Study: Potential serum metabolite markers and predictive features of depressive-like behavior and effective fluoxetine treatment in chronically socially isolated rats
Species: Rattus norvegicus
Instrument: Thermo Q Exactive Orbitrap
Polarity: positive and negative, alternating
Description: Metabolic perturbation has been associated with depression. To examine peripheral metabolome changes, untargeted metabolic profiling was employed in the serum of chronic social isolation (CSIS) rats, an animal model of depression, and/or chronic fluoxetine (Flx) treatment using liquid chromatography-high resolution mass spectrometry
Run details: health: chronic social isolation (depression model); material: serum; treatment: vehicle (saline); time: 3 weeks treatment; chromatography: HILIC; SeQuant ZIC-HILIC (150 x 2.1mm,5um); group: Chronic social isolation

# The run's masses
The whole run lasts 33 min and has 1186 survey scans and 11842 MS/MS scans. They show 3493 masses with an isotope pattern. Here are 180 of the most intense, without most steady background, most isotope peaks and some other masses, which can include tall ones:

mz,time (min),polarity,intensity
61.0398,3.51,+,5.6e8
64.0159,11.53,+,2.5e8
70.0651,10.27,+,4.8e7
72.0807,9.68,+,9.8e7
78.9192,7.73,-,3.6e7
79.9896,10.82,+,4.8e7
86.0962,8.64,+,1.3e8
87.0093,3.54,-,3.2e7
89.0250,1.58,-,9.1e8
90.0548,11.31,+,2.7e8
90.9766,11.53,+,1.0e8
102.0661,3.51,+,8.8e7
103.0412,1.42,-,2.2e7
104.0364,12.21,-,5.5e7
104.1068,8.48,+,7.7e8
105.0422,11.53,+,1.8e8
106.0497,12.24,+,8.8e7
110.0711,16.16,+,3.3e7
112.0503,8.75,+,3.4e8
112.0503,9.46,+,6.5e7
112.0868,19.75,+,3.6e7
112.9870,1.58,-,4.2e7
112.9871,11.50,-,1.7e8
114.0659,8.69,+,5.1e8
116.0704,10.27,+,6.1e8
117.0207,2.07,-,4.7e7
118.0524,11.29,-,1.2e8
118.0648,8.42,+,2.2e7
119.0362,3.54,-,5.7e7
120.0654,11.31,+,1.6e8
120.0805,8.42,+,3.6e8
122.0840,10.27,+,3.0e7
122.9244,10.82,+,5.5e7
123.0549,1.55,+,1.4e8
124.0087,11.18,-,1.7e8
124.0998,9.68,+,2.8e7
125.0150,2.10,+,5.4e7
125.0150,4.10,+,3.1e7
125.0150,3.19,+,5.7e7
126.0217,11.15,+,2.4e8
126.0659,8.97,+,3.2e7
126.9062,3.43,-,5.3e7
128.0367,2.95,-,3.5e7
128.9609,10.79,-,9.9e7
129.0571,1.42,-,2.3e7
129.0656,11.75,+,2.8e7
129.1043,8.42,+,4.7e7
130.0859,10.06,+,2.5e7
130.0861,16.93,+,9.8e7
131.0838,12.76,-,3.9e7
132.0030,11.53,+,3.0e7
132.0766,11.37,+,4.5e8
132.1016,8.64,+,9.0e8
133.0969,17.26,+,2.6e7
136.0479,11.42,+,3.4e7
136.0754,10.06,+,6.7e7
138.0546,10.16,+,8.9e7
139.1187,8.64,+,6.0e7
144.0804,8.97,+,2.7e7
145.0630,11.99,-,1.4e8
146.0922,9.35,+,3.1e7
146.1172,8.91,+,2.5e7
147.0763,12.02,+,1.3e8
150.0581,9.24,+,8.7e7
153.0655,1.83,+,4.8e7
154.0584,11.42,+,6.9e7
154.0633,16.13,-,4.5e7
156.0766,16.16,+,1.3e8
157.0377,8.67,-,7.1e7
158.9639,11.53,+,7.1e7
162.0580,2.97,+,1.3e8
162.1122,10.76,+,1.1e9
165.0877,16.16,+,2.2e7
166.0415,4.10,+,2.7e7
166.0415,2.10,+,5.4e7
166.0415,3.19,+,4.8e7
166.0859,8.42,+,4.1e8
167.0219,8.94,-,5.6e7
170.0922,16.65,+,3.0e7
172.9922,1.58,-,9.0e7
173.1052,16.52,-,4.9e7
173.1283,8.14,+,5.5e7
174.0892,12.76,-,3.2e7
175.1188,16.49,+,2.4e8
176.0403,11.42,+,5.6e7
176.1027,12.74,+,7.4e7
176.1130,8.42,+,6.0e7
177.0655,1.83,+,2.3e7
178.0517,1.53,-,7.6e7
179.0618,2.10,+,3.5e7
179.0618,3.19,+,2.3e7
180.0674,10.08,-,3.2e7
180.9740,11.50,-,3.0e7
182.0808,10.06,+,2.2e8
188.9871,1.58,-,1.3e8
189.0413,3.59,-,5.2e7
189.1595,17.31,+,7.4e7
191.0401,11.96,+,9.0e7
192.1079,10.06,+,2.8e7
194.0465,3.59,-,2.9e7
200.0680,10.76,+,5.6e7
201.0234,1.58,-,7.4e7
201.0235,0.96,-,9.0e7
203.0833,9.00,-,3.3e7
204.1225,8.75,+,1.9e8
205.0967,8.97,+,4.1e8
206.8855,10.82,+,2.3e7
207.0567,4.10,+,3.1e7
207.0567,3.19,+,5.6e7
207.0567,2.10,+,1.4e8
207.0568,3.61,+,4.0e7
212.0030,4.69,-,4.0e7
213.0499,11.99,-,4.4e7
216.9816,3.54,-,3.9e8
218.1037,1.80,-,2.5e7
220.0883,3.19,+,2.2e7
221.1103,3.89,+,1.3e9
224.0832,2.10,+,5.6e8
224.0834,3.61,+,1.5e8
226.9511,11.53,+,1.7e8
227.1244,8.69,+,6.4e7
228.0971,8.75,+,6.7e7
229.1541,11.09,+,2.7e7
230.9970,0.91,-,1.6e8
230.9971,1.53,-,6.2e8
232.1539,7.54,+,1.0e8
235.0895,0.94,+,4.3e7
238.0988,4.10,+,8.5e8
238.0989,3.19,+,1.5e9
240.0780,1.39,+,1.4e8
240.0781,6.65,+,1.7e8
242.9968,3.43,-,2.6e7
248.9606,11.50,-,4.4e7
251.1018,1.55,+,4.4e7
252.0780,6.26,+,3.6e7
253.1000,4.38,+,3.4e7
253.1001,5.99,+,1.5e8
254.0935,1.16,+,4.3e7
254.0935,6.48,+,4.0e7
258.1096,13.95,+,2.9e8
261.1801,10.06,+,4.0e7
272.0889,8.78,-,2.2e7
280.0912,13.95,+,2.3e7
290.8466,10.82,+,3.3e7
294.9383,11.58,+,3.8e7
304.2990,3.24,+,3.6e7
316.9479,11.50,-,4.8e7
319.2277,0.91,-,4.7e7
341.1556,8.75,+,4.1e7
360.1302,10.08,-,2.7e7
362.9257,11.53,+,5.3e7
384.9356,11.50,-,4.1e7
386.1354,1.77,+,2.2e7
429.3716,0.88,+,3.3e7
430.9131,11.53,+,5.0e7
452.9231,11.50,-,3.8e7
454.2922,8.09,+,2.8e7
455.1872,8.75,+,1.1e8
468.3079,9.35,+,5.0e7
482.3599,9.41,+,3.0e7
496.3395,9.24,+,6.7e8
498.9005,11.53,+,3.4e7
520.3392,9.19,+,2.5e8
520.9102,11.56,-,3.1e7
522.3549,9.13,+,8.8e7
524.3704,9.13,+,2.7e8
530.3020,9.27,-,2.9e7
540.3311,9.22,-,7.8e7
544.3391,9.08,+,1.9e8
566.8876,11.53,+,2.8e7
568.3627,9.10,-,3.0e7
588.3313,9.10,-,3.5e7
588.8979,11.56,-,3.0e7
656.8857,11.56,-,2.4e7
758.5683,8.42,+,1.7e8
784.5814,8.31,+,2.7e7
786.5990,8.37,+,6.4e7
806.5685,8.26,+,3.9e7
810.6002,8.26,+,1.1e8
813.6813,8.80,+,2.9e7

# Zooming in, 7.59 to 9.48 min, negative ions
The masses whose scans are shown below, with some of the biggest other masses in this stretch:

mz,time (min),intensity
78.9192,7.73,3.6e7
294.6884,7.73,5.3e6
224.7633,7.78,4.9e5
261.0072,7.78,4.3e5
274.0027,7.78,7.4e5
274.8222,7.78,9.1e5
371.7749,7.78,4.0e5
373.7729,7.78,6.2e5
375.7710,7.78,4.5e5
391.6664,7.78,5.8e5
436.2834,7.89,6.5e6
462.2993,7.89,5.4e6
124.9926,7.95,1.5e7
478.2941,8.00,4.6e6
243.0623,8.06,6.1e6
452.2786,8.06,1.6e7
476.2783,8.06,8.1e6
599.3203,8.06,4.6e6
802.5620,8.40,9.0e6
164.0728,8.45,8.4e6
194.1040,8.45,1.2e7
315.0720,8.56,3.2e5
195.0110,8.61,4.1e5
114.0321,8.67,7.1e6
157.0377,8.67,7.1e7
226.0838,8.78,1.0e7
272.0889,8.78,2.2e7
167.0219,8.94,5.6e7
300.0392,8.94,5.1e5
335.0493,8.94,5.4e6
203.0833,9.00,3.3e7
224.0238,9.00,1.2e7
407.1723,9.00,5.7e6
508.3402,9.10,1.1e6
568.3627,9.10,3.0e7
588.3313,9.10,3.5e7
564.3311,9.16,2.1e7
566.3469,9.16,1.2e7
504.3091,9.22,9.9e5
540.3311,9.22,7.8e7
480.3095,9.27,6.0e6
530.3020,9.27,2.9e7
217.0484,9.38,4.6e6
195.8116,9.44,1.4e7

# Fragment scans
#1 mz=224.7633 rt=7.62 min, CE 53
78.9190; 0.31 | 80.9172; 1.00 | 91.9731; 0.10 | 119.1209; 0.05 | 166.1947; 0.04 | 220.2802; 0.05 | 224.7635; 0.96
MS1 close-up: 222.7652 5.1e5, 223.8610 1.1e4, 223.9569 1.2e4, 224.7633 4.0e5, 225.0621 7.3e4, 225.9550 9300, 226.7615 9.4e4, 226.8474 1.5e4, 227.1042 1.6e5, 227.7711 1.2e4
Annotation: Likely inorganic or metal-containing ion. A better scan would help confirm this. (p = 0.76)

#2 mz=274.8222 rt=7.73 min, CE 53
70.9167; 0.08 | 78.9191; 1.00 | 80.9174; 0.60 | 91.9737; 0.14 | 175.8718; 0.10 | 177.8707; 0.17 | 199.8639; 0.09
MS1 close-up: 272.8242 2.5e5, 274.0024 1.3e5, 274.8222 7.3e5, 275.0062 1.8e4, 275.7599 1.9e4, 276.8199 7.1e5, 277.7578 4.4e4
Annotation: Likely inorganic or metal-containing ion. (p = 0.80)

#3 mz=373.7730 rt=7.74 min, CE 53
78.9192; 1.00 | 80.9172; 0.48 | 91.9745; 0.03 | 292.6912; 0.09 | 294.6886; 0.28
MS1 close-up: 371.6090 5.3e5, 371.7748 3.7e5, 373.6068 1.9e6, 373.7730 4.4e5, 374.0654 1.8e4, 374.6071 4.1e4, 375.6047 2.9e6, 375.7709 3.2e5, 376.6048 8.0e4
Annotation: Likely inorganic or metal-containing ion. (p = 0.80) The spectrum may be mixed.

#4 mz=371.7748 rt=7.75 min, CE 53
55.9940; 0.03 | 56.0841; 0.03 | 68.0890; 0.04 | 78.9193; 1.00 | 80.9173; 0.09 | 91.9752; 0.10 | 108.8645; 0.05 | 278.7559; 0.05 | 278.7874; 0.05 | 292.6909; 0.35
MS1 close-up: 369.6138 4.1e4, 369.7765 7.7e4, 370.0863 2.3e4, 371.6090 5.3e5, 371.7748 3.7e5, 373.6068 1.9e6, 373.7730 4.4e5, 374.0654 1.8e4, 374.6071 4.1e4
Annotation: Likely inorganic or metal-containing ion. (p = 0.80) The spectrum may be mixed.

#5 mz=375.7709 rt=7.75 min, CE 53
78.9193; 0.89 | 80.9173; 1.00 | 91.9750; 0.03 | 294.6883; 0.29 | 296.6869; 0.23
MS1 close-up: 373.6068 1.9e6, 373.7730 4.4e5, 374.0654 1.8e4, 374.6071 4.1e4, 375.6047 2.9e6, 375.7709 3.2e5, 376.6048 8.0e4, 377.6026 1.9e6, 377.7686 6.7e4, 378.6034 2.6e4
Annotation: Likely inorganic or metal-containing ion. (p = 0.80) The spectrum may be mixed.

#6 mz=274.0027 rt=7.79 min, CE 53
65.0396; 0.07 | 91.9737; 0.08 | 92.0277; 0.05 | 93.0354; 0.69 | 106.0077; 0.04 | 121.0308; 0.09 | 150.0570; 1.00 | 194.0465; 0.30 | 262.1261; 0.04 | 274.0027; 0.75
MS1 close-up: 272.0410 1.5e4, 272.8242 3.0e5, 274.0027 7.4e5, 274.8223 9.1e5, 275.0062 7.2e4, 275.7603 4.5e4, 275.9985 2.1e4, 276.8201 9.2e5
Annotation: Likely formula C9H9NO7S ([M-H]-, ion C9H8NO7S-). (p = 0.99). Likely class: Carboxylic acids and derivatives.
Peak assignments:
- 65.0396 C5H5-
- 93.0354 C6H5O- loss of C3H3NO6S
- 121.0308 C7H5O2- loss of C2H3NO5S
- 150.0570 C8H8NO2- loss of CO5S
- 194.0465 C9H8NO4- loss of SO3
- 274.0027 C9H8NO7S- (precursor)
Ranked candidates for C9H9NO7S [M-H]-:
- 4-Hydroxyhippuric acid sulfate, O=C(O)CNC(=O)c1cccc(OS(=O)(=O)O)c1 26%
- something else 74%

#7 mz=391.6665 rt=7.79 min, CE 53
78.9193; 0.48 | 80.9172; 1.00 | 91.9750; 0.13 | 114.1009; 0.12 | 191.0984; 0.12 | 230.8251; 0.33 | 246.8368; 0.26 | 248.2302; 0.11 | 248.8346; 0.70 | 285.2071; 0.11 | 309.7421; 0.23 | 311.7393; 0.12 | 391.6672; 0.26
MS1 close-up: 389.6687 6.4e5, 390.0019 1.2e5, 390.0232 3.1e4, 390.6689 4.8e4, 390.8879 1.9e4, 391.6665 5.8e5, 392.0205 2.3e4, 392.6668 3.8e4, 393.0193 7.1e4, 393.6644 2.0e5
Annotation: Likely inorganic or metal-containing ion. (p = 0.80)

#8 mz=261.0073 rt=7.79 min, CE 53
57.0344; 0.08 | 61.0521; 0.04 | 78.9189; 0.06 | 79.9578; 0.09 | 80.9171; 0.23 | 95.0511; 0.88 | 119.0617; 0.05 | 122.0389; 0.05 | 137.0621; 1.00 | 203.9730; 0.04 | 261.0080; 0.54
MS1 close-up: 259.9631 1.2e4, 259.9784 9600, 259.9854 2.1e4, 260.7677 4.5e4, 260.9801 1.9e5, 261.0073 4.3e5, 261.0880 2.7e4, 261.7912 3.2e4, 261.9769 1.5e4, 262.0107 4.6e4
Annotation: Likely formula C9H10O7S ([M-H]-, ion C9H9O7S-). (p = 0.98).
Peak assignments:
- 57.0344 C3H5O-
- 95.0511 C6H7O- loss of C3H2O6S
- 137.0621 C8H9O2- loss of CO5S
- 261.0080 C9H9O7S- (precursor)
Ranked candidates for C9H10O7S [M-H]-:
- 3-(3-hydroxy-5-sulfooxyphenyl)propanoic acid, O=C(O)CCc1cc(O)cc(OS(=O)(=O)O)c1 17%
- something else 83%

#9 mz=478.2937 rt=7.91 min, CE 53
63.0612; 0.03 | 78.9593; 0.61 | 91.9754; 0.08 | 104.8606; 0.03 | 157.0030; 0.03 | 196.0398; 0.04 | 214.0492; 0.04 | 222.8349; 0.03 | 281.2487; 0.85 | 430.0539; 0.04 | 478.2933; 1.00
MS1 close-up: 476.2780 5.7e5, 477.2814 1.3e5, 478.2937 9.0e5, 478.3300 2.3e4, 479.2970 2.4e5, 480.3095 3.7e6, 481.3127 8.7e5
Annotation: Level 3: LPE 18:1 | C23H46NO7P | [M-H]-. Double-bond position and branching are not determined.
Peak assignments:
- 78.9593 O3P-
- 214.0492 C5H13NO6P-
- 281.2487 C18H33O2- loss of C5H12NO5P
- 478.2933 C23H45NO7P- (precursor)

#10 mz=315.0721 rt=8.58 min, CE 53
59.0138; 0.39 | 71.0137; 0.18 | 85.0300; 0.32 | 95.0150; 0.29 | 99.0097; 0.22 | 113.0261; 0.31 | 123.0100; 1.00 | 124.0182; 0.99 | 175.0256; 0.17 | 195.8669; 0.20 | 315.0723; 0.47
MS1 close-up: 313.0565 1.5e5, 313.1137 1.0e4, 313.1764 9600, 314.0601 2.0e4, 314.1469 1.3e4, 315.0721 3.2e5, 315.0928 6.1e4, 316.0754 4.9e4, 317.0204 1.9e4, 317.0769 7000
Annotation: Likely formula C13H16O9 ([M-H]-, ion C13H15O9-). (p = 0.95).
Peak assignments:
- 59.0138 C2H3O2-
- 71.0137 C3H3O2-
- 85.0300 C4H5O2-
- 95.0150 C5H3O2-
- 99.0097 C4H3O3-
- 175.0256 C6H7O6- loss of C7H8O3
- 315.0723 C13H15O9- (precursor)
Ranked candidates for C13H16O9 [M-H]-:
- 2-methoxyhydroquinone glucuronide, COc1cc(OC2OC(C(=O)O)C(O)C(O)C2O)ccc1O 17%
- COc1cccc(OC2OC(C(=O)O)C(O)C(O)C2O)c1O 13%
- COc1cccc(O)c1OC1OC(C(=O)O)C(O)C(O)C1O 10%
- COc1c(O)cccc1OC1OC(C(=O)O)C(O)C(O)C1O 7%
- COc1ccc(O)c(OC2OC(C(=O)O)C(O)C(O)C2O)c1 (in silico) 3%
- something else 50%

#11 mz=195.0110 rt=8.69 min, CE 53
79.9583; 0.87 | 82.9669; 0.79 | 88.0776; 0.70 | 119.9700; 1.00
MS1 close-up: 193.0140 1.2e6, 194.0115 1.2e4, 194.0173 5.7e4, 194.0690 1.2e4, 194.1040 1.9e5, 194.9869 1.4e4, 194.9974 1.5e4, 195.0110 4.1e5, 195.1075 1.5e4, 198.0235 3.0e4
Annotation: Likely inorganic or metal-containing ion. (p = 0.65)

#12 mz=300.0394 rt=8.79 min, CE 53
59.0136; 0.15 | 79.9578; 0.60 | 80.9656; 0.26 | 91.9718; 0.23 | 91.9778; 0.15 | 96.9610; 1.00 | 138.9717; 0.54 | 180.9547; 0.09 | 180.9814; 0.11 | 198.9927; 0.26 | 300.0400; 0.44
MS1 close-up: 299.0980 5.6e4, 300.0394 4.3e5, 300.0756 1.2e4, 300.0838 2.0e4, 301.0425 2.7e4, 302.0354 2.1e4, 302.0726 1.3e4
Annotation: Likely formula C8H15NO9S ([M-H]-, ion C8H14NO9S-). (p = 1.00). Likely class: Organooxygen compounds.
Peak assignments:
- 59.0136 C2H3O2-
- 80.9656 HO3S-
- 96.9610 HO4S-
- 138.9717 C2H3O5S- loss of C6H11NO4
- 180.9814 C4H5O6S- loss of C4H9NO3
- 198.9927 C4H7O7S- loss of C4H7NO2
- 300.0400 C8H14NO9S- (precursor)
Ranked candidates for C8H15NO9S [M-H]-:
- N-Acetylglucosamine 6-sulfate, CC(=O)NC1C(O)OC(COS(=O)(=O)O)C(O)C1O 42%
- CC(=O)NC1C(O)OC(CO)C(OS(=O)(=O)O)C1O 23%
- N-acetyl-d-galactosamine 4-sulfate, CC(=O)NC(C=O)C(O)C(OS(=O)(=O)O)C(O)CO 5%
- N-Acetylgalactosamine 6-sulfate, CC(=O)NC(C=O)C(O)C(O)C(O)COS(=O)(=O)O 5%
- something else 25%

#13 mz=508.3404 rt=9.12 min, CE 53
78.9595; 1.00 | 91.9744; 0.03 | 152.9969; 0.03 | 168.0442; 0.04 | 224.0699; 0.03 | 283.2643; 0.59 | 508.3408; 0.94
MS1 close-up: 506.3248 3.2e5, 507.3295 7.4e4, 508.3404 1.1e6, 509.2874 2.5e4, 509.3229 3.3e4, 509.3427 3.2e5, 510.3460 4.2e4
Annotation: Tentative composition C25H51NO7P-. (p = 0.83). Likely class: Glycerophospholipids.
Peak assignments:
- 78.9595 O3P-
- 168.0442 C4H11NO4P-
- 283.2643 C18H35O2-
- 508.3408 C25H51NO7P- (precursor)

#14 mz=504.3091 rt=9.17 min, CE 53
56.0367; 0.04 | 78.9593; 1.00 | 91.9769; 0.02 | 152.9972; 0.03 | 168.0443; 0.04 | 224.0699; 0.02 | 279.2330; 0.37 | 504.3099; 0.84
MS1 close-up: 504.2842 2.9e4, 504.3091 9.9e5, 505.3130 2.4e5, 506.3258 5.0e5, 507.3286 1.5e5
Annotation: Tentative composition C25H47NO7P-. (p = 0.66).
Peak assignments:
- 78.9593 O3P-
- 168.0443 C4H11NO4P-
- 279.2330 C18H31O2-
- 504.3099 C25H47NO7P- (precursor)

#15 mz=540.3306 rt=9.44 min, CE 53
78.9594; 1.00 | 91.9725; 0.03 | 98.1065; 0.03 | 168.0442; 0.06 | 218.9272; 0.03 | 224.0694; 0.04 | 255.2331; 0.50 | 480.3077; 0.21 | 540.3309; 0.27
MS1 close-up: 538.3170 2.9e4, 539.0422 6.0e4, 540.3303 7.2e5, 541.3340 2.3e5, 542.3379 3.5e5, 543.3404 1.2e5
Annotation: Probably LPC 16:0, C24H50NO7P, as [M+HCOO]-. (p = 0.78).
Peak assignments:
- 78.9594 O3P-
- 168.0442 C4H11NO4P-
- 224.0694 C7H15NO5P-
- 255.2331 C16H31O2-
- 540.3309 C25H51NO9P- (precursor)

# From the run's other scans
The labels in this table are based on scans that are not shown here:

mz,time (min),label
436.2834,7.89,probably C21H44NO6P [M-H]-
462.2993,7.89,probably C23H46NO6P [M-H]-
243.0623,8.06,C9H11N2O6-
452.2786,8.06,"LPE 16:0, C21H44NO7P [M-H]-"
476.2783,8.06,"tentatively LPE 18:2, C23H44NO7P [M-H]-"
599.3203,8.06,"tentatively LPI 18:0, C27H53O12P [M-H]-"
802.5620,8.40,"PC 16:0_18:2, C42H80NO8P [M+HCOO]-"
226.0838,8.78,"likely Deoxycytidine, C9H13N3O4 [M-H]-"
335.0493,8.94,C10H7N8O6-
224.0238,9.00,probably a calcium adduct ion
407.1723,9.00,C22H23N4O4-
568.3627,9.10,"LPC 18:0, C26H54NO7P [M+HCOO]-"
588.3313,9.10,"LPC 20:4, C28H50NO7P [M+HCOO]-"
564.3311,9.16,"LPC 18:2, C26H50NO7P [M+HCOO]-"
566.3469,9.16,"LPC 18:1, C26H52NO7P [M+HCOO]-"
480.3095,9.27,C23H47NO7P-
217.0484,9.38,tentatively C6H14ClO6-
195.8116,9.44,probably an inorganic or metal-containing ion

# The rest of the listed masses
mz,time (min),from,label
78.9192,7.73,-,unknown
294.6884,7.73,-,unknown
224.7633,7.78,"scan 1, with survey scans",probably an isotope peak of 222.7652
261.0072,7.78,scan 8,probably C9H10O7S [M-H]-
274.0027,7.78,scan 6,probably C9H9NO7S [M-H]-
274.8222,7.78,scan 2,probably an inorganic or metal-containing ion
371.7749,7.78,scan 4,probably an inorganic or metal-containing ion
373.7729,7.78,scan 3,probably an inorganic or metal-containing ion
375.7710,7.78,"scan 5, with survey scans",probably an isotope peak of 373.7729
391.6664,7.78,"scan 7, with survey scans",probably an isotope peak of 389.6686
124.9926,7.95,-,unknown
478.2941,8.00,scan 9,"LPE 18:1, C23H46NO7P [M-H]-"
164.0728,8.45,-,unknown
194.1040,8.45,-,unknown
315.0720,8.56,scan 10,probably C13H16O9 [M-H]-
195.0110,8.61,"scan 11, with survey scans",probably an isotope peak of 193.0139
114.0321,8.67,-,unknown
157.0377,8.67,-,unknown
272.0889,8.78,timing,probably [M+HCOO]- of the molecule that gives 226.0838 (likely Deoxycytidine)
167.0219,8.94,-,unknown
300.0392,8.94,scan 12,probably C8H15NO9S [M-H]-
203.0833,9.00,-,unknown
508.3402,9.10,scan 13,tentatively C25H51NO7P-
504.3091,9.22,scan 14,tentatively C25H47NO7P-
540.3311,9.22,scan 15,"likely LPC 16:0, C24H50NO7P [M+HCOO]-"
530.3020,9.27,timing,probably [M+Cl]- of the molecule that gives 540.3311 (likely LPC 16:0)

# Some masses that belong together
- At 8.78 min, 2 masses probably come from one molecule, likely Deoxycytidine (C9H13N3O4): 226.0838 [M-H]- and 272.0889 [M+HCOO]-.
- At 9.22 min, 2 masses probably come from one molecule, likely LPC 16:0 (C24H50NO7P): 540.3311 [M+HCOO]- and 530.3020 [M+Cl]-.